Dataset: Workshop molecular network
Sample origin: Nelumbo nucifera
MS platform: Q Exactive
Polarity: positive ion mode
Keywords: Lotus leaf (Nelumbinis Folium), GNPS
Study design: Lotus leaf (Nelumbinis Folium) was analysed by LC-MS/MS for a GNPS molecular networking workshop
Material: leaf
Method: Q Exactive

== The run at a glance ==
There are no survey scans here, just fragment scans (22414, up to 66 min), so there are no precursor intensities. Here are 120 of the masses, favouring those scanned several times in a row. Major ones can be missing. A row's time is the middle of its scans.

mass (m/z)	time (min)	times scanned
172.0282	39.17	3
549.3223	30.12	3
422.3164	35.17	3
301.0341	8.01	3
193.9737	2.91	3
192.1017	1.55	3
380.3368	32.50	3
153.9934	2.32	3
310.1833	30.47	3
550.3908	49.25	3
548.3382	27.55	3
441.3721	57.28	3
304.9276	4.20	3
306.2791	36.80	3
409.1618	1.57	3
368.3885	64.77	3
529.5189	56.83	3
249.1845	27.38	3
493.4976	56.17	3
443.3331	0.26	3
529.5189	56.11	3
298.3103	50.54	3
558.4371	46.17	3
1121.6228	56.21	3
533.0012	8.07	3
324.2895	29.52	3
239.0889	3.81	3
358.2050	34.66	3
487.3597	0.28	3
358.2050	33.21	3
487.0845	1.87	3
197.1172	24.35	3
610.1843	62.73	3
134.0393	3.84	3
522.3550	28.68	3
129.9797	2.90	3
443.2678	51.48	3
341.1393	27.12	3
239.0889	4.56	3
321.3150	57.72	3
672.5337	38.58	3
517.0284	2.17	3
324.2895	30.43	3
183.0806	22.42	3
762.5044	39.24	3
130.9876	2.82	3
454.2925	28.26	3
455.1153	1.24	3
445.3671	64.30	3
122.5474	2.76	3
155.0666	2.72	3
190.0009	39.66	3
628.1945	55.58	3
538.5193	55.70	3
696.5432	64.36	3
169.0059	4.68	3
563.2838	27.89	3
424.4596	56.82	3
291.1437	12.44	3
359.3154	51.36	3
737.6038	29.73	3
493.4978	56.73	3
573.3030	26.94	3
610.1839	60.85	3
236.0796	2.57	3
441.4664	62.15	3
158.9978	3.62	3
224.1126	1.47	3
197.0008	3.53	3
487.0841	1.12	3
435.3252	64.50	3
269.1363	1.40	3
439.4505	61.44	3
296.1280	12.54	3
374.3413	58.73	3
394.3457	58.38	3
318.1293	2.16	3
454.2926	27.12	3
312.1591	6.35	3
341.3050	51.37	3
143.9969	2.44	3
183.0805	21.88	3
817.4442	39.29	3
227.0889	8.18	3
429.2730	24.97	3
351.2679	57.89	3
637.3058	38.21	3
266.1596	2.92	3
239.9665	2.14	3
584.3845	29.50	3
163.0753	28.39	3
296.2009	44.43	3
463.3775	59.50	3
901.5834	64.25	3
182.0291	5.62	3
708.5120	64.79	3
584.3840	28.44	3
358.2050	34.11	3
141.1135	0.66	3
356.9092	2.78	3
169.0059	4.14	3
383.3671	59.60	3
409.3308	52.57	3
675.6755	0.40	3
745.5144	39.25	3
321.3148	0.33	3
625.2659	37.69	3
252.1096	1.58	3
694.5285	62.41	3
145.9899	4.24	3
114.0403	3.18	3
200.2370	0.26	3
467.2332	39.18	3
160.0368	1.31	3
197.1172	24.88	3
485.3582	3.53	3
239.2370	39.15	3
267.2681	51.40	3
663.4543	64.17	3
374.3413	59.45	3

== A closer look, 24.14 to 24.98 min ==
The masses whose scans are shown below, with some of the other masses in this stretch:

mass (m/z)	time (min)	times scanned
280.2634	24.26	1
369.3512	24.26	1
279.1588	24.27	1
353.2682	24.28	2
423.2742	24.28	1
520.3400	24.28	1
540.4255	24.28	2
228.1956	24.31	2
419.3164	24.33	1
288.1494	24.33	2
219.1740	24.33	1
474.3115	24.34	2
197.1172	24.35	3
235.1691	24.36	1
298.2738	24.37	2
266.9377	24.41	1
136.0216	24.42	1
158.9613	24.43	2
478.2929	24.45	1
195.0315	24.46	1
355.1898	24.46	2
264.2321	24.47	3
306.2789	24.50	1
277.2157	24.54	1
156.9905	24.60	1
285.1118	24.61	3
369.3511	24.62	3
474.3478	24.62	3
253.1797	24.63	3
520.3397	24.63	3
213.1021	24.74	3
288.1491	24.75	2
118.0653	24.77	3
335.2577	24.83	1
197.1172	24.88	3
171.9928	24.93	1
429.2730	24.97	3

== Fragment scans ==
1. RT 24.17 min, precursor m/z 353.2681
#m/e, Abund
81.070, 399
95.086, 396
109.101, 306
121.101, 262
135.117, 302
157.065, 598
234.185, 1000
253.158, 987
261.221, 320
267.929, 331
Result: Composition C21H37O4+; not identified further.
Annotated peaks:
  m/z 261.221 C18H29O+ (loss of C3H8O3)
  m/z 157.065 C11H9O+
  m/z 135.117 C10H15+
  m/z 121.101 C9H13+
  m/z 109.101 C8H13+
  m/z 95.086 C7H11+
  m/z 81.070 C6H9+

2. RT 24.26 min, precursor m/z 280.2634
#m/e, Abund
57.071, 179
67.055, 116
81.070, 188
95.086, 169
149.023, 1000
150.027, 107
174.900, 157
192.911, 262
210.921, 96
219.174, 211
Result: Likely formula C18H30O ([M+NH4]+, ion C18H34NO+). Some main peaks are unassigned, so the spectrum may be mixed.

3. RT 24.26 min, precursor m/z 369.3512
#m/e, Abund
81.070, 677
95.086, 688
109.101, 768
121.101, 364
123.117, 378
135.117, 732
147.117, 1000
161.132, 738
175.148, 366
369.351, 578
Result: [M+H-2H2O]+ of C27H48O2; a weak lead is 5-beta-cholestan-3-beta,6-beta-diol, CC(C)CCCC(C)C1CCC2C3CC(O)C4CC(O)CCC4(C)C3CCC12C or something close to it.
Annotated peaks:
  m/z 369.351 C27H45+ precursor
  m/z 175.148 C13H19+
  m/z 161.132 C12H17+
  m/z 147.117 C11H15+
  m/z 135.117 C10H15+
  m/z 123.117 C9H15+
  m/z 121.101 C9H13+
  m/z 109.101 C8H13+
  m/z 95.086 C7H11+
  m/z 81.070 C6H9+

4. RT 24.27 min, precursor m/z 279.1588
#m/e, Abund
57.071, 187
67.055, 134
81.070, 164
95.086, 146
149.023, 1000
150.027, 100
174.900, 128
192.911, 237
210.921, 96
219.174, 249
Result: Likely formula C16H22O4 ([M+H]+, ion C16H23O4+). Likely class: Benzene and substituted derivatives.
Annotated peaks:
  m/z 149.023 C8H5O3+
  m/z 95.086 C7H11+
  m/z 81.070 C6H9+
  m/z 67.055 C5H7+
  m/z 57.071 C4H9+
Candidates for C16H22O4 [M+H]+, with the chance of each:
  Dibutyl phthalate, CCCCOC(=O)c1ccccc1C(=O)OCCCC 0.18
  Diisobutyl phthalate, CC(C)COC(=O)c1ccccc1C(=O)OCC(C)C 0.06
  MEHP, CCCCC(CC)COC(=O)c1ccccc1C(=O)O 0.03
  something else 0.73

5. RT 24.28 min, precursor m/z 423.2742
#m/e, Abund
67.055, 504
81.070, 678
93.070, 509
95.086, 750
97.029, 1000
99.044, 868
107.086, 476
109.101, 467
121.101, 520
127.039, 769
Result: Composition C24H39O6+; not identified further.
Annotated peaks:
  m/z 127.039 C6H7O3+
  m/z 121.101 C9H13+
  m/z 109.101 C8H13+
  m/z 107.086 C8H11+
  m/z 99.044 C5H7O2+
  m/z 97.029 C5H5O2+
  m/z 95.086 C7H11+
  m/z 93.070 C7H9+
  m/z 81.070 C6H9+
  m/z 67.055 C5H7+

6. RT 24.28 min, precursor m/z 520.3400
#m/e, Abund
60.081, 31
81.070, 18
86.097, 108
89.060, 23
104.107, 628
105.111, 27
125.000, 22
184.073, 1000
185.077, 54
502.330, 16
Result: Level 3: LPC 18:2 | C26H50NO7P | [M+H]+.
Annotated peaks:
  m/z 184.073 C5H15NO4P+
  m/z 104.107 C5H14NO+
  m/z 86.097 C5H12N+

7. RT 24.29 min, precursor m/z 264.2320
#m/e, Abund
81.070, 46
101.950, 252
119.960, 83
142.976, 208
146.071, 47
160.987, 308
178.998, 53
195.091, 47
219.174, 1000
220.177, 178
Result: Composition C17H30NO+; not identified further.
Annotated peaks:
  m/z 219.174 C15H23O+ (loss of C2H7N)
  m/z 81.070 C6H9+

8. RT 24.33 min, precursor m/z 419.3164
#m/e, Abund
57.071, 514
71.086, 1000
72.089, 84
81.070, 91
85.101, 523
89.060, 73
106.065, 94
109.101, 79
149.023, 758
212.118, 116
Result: Likely formula C26H42O4 ([M+H]+, ion C26H43O4+).
Annotated peaks:
  m/z 149.023 C8H5O3+
  m/z 109.101 C8H13+
  m/z 85.101 C6H13+
  m/z 81.070 C6H9+
  m/z 71.086 C5H11+
  m/z 57.071 C4H9+

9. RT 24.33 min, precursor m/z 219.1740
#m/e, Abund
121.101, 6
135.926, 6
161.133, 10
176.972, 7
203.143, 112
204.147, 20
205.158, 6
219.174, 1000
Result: Likely formula C15H22O ([M+H]+, ion C15H23O+).
Annotated peaks:
  m/z 219.174 C15H23O+ precursor
  m/z 205.158 C14H21O+ (loss of CH2)
  m/z 203.143 C14H19O+ (loss of CH4)
  m/z 161.133 C12H17+ (loss of C3H6O)
  m/z 121.101 C9H13+ (loss of C6H10O)

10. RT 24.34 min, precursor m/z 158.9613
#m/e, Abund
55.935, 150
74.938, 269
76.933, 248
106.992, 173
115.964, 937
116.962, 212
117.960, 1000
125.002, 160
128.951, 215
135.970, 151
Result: Reads as salt cluster ion.

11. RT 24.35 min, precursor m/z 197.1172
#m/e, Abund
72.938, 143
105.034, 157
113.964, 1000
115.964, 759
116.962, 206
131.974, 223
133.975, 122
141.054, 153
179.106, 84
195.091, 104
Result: Ion formula probably C11H17O3+. This spectrum alone may not be enough to confirm it. Some main peaks are unassigned, so the spectrum may be mixed.

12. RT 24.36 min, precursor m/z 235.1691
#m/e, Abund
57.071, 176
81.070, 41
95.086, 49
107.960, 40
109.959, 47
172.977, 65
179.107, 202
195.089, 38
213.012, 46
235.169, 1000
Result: Composition C15H23O2+; not identified further.
Annotated peaks:
  m/z 235.169 C15H23O2+ precursor
  m/z 179.107 C11H15O2+ (loss of C4H8)
  m/z 95.086 C7H11+
  m/z 81.070 C6H9+
  m/z 57.071 C4H9+
Candidates for C15H22O2 [M+H]+, with the chance of each:
  3,5-Ditert-butyl-4-hydroxybenzaldehyde, CC(C)(C)c1cc(C=O)cc(C(C)(C)C)c1O 0.10
  something else 0.90

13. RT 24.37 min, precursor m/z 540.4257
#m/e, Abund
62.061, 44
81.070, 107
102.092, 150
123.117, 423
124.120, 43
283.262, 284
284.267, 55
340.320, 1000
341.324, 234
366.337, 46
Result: Likely formula C31H57NO6 ([M+H]+, ion C31H58NO6+).

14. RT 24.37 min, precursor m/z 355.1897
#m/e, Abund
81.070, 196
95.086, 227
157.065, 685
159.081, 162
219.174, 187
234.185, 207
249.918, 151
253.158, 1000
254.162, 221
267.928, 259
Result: Likely formula C22H26O4 ([M+H]+, ion C22H27O4+).
Annotated peaks:
  m/z 253.158 C18H21O+
  m/z 219.174 C15H23O+
  m/z 159.081 C11H11O+
  m/z 157.065 C11H9O+
  m/z 95.086 C7H11+
  m/z 81.070 C6H9+
Candidates for C22H26O4 [M+H]+, with the chance of each:
  CC(=O)Oc1ccc2c(c1)C=CC1C2CCC2(C)C(OC(C)=O)CCC12 (in silico) 0.13
  something else 0.87

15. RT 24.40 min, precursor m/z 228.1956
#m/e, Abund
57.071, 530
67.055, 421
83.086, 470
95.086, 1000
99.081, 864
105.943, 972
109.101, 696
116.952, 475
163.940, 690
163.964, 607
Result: Ion formula probably C13H26NO2+.

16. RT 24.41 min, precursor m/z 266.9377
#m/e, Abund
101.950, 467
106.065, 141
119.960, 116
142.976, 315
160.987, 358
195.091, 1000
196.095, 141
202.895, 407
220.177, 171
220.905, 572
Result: No confident formula. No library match.

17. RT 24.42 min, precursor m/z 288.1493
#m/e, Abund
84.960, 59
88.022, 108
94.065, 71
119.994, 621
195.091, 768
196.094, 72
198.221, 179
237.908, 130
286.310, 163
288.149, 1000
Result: Likely formula C19H17N3 ([M+H]+, ion C19H18N3+).

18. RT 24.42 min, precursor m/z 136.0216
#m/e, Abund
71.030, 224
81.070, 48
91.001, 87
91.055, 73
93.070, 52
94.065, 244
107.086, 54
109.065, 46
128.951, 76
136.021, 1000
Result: Ion formula probably C7H6NS+. This spectrum alone may not be enough to confirm it.

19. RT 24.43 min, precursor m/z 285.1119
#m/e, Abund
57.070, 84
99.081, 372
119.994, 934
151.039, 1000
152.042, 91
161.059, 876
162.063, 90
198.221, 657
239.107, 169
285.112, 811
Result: Likely formula C17H16O4 ([M+H]+, ion C17H17O4+).
Annotated peaks:
  m/z 285.112 C17H17O4+ precursor
  m/z 239.107 C16H15O2+ (loss of CH2O2)
  m/z 161.059 C10H9O2+
  m/z 151.039 C8H7O3+
  m/z 99.081 C6H11O+
  m/z 57.070 C4H9+

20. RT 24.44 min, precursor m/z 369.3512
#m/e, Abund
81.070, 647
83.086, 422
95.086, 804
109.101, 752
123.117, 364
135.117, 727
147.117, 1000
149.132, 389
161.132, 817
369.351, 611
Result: Composition C27H45+; not identified further.
Annotated peaks:
  m/z 369.351 C27H45+ precursor
  m/z 161.132 C12H17+
  m/z 149.132 C11H17+
  m/z 147.117 C11H15+
  m/z 135.117 C10H15+
  m/z 123.117 C9H15+
  m/z 109.101 C8H13+
  m/z 95.086 C7H11+
  m/z 83.086 C6H11+
  m/z 81.070 C6H9+

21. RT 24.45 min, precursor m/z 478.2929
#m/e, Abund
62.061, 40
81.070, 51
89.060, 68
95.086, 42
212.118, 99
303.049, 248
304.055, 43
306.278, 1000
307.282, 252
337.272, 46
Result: Composition C23H45NO7P+; not identified further.

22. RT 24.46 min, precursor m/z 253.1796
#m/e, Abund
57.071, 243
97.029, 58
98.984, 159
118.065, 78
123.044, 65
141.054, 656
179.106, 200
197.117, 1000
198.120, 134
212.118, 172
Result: Likely formula C15H24O3 ([M+H]+, ion C15H25O3+).
Annotated peaks:
  m/z 197.117 C11H17O3+ (loss of C4H8)
  m/z 179.106 C11H15O2+ (loss of C4H10O)
  m/z 141.054 C7H9O3+
  m/z 123.044 C7H7O2+
  m/z 97.029 C5H5O2+
  m/z 57.071 C4H9+
Candidates for C15H24O3 [M+H]+, with the chance of each:
  5,7-ditert-butyl-8-oxabicyclo[3.2.1]octane-3,6-dione, CC(C)(C)C1C(=O)C2(C(C)(C)C)CC(=O)CC1O2 0.07
  CC(C)(C)CC(=O)C=CC=CC(=O)OC(C)(C)C (in silico) 0.04
  something else 0.89

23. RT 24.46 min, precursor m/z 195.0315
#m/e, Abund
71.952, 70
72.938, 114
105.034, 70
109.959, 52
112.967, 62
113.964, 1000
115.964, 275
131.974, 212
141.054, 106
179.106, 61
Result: Reads as inorganic or metal-containing ion.

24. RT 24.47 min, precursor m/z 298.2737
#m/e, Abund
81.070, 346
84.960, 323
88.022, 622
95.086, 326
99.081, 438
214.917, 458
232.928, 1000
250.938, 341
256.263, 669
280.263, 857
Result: Likely formula C18H35NO2 ([M+H]+, ion C18H36NO2+).
Annotated peaks:
  m/z 280.263 C18H34NO+ (loss of H2O)
  m/z 256.263 C16H34NO+ (loss of C2H2O)
  m/z 99.081 C6H11O+
  m/z 95.086 C7H11+
  m/z 81.070 C6H9+

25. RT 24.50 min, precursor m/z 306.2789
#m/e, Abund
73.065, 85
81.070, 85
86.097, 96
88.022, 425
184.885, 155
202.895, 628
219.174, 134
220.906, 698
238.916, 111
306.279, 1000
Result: Small ions: 86.097 C5H12N+, 81.070 C6H9+, 73.065 C4H9O+. No confident formula. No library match.

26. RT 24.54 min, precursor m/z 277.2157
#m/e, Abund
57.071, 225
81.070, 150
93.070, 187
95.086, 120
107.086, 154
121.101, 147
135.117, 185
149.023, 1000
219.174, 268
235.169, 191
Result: Composition C18H29O2+; not identified further.
Annotated peaks:
  m/z 235.169 C15H23O2+ (loss of C3H6)
  m/z 219.174 C15H23O+ (loss of C3H6O)
  m/z 135.117 C10H15+
  m/z 121.101 C9H13+
  m/z 107.086 C8H11+
  m/z 95.086 C7H11+
  m/z 93.070 C7H9+
  m/z 81.070 C6H9+
  m/z 57.071 C4H9+

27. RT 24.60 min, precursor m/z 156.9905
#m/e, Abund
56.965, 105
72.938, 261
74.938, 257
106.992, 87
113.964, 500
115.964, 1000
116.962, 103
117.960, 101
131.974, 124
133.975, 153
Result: Reads as inorganic or metal-containing ion.

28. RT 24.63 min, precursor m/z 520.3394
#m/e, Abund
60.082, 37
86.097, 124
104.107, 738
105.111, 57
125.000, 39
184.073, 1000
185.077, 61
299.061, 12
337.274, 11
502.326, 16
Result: LPC 18:2, C26H50NO7P, [M+H]+; lysophosphatidylcholine by its class-specific fragments.
Annotated peaks:
  m/z 184.073 C5H15NO4P+
  m/z 104.107 C5H14NO+
  m/z 86.097 C5H12N+

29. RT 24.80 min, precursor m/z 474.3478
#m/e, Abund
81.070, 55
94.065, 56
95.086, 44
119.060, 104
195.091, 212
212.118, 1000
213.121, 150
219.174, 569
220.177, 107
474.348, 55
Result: Small ions: 119.060 C7H7N2+, 94.065 C6H8N+. No confident formula. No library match.

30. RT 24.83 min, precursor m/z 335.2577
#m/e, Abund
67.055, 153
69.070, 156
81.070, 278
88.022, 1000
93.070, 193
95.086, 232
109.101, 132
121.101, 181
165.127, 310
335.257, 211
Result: Composition C21H35O3+; not identified further.
Annotated peaks:
  m/z 335.257 C21H35O3+ precursor
  m/z 165.127 C11H17O+
  m/z 121.101 C9H13+
  m/z 109.101 C8H13+
  m/z 95.086 C7H11+
  m/z 93.070 C7H9+
  m/z 81.070 C6H9+
  m/z 69.070 C5H9+
  m/z 67.055 C5H7+

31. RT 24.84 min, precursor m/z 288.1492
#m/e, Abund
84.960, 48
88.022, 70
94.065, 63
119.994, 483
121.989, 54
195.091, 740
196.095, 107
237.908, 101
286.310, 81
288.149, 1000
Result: Likely formula C19H17N3 ([M+H]+, ion C19H18N3+).

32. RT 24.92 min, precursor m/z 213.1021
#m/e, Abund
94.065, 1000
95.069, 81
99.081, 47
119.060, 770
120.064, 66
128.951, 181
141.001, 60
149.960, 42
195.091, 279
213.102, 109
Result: [M+H]+ of C13H12N2O, probably 1,3-Diphenylurea, O=C(Nc1ccccc1)Nc1ccccc1.
Annotated peaks:
  m/z 213.102 C13H13N2O+ precursor
  m/z 195.091 C13H11N2+ (loss of H2O)
  m/z 119.060 C7H7N2+ (loss of C6H6O)
  m/z 94.065 C6H8N+ (*Nc1ccccc1)
Candidates for C13H12N2O [M+H]+, with the chance of each:
  1,3-Diphenylurea, O=C(Nc1ccccc1)Nc1ccccc1 0.73
  something else 0.27

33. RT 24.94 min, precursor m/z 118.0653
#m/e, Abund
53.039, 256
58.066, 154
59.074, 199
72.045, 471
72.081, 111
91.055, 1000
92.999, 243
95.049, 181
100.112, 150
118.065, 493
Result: Composition C8H8N+; not identified further.

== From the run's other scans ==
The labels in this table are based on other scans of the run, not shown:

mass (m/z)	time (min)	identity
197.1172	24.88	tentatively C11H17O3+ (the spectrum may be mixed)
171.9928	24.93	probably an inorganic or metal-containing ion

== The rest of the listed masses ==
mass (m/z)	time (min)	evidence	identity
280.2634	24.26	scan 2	probably C18H30O [M+NH4]+ (the spectrum may be mixed)
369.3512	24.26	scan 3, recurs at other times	tentatively 5-beta-cholestan-3-beta,6-beta-diol or an isomer, C27H48O2 [M+H-2H2O]+ (perhaps background, or a peak's tail)
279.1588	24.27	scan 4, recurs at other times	probably C16H22O4 [M+H]+ (perhaps background, or a peak's tail)
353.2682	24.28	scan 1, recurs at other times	C21H37O4+ (perhaps background, or a peak's tail)
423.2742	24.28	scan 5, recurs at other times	C24H39O6+ (perhaps background, or a peak's tail)
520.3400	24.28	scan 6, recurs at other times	LPC 18:2, C26H50NO7P [M+H]+ (perhaps background, or a peak's tail)
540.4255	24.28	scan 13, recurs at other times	probably C31H57NO6 [M+H]+ (perhaps background, or a peak's tail)
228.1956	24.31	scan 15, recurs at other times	tentatively C13H26NO2+ (perhaps background, or a peak's tail)
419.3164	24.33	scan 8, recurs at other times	probably C26H42O4 [M+H]+ (perhaps background, or a peak's tail)
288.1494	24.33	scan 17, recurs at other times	probably C19H17N3 [M+H]+ (perhaps background, or a peak's tail)
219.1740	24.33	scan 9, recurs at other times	probably C15H22O [M+H]+ (perhaps background, or a peak's tail)
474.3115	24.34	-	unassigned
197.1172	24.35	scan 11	tentatively C11H17O3+ (the spectrum may be mixed)
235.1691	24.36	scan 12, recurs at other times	C15H23O2+ (perhaps background, or a peak's tail)
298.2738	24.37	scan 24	probably C18H35NO2 [M+H]+
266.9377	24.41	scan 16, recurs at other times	unassigned (perhaps background, or a peak's tail)
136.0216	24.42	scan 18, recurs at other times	tentatively C7H6NS+ (perhaps background, or a peak's tail)
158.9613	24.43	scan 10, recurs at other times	probably a salt cluster ion (perhaps background, or a peak's tail)
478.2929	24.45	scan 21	probably C23H45NO7P+
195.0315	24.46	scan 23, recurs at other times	probably an inorganic or metal-containing ion (perhaps background, or a peak's tail)
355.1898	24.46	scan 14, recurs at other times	probably C22H26O4 [M+H]+ (perhaps background, or a peak's tail)
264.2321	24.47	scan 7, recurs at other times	C17H30NO+ (perhaps background, or a peak's tail)
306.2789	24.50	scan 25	unassigned
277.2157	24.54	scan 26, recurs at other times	C18H29O2+ (perhaps background, or a peak's tail)
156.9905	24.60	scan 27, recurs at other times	probably an inorganic or metal-containing ion (perhaps background, or a peak's tail)
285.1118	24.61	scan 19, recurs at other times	probably C17H16O4 [M+H]+ (perhaps background, or a peak's tail)
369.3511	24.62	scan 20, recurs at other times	C27H45+ (perhaps background, or a peak's tail)
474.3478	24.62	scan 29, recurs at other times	unassigned (perhaps background, or a peak's tail)
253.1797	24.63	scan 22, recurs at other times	probably C15H24O3 [M+H]+ (perhaps background, or a peak's tail)
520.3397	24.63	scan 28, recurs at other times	LPC 18:2, C26H50NO7P [M+H]+ (perhaps background, or a peak's tail)
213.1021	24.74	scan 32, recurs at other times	likely 1,3-Diphenylurea, C13H12N2O [M+H]+, usually a lab contaminant (perhaps background, or a peak's tail)
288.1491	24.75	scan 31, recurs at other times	probably C19H17N3 [M+H]+ (perhaps background, or a peak's tail)
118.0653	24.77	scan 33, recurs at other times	probably C8H8N+ (perhaps background, or a peak's tail)
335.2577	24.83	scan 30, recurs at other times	C21H35O3+ (perhaps background, or a peak's tail)
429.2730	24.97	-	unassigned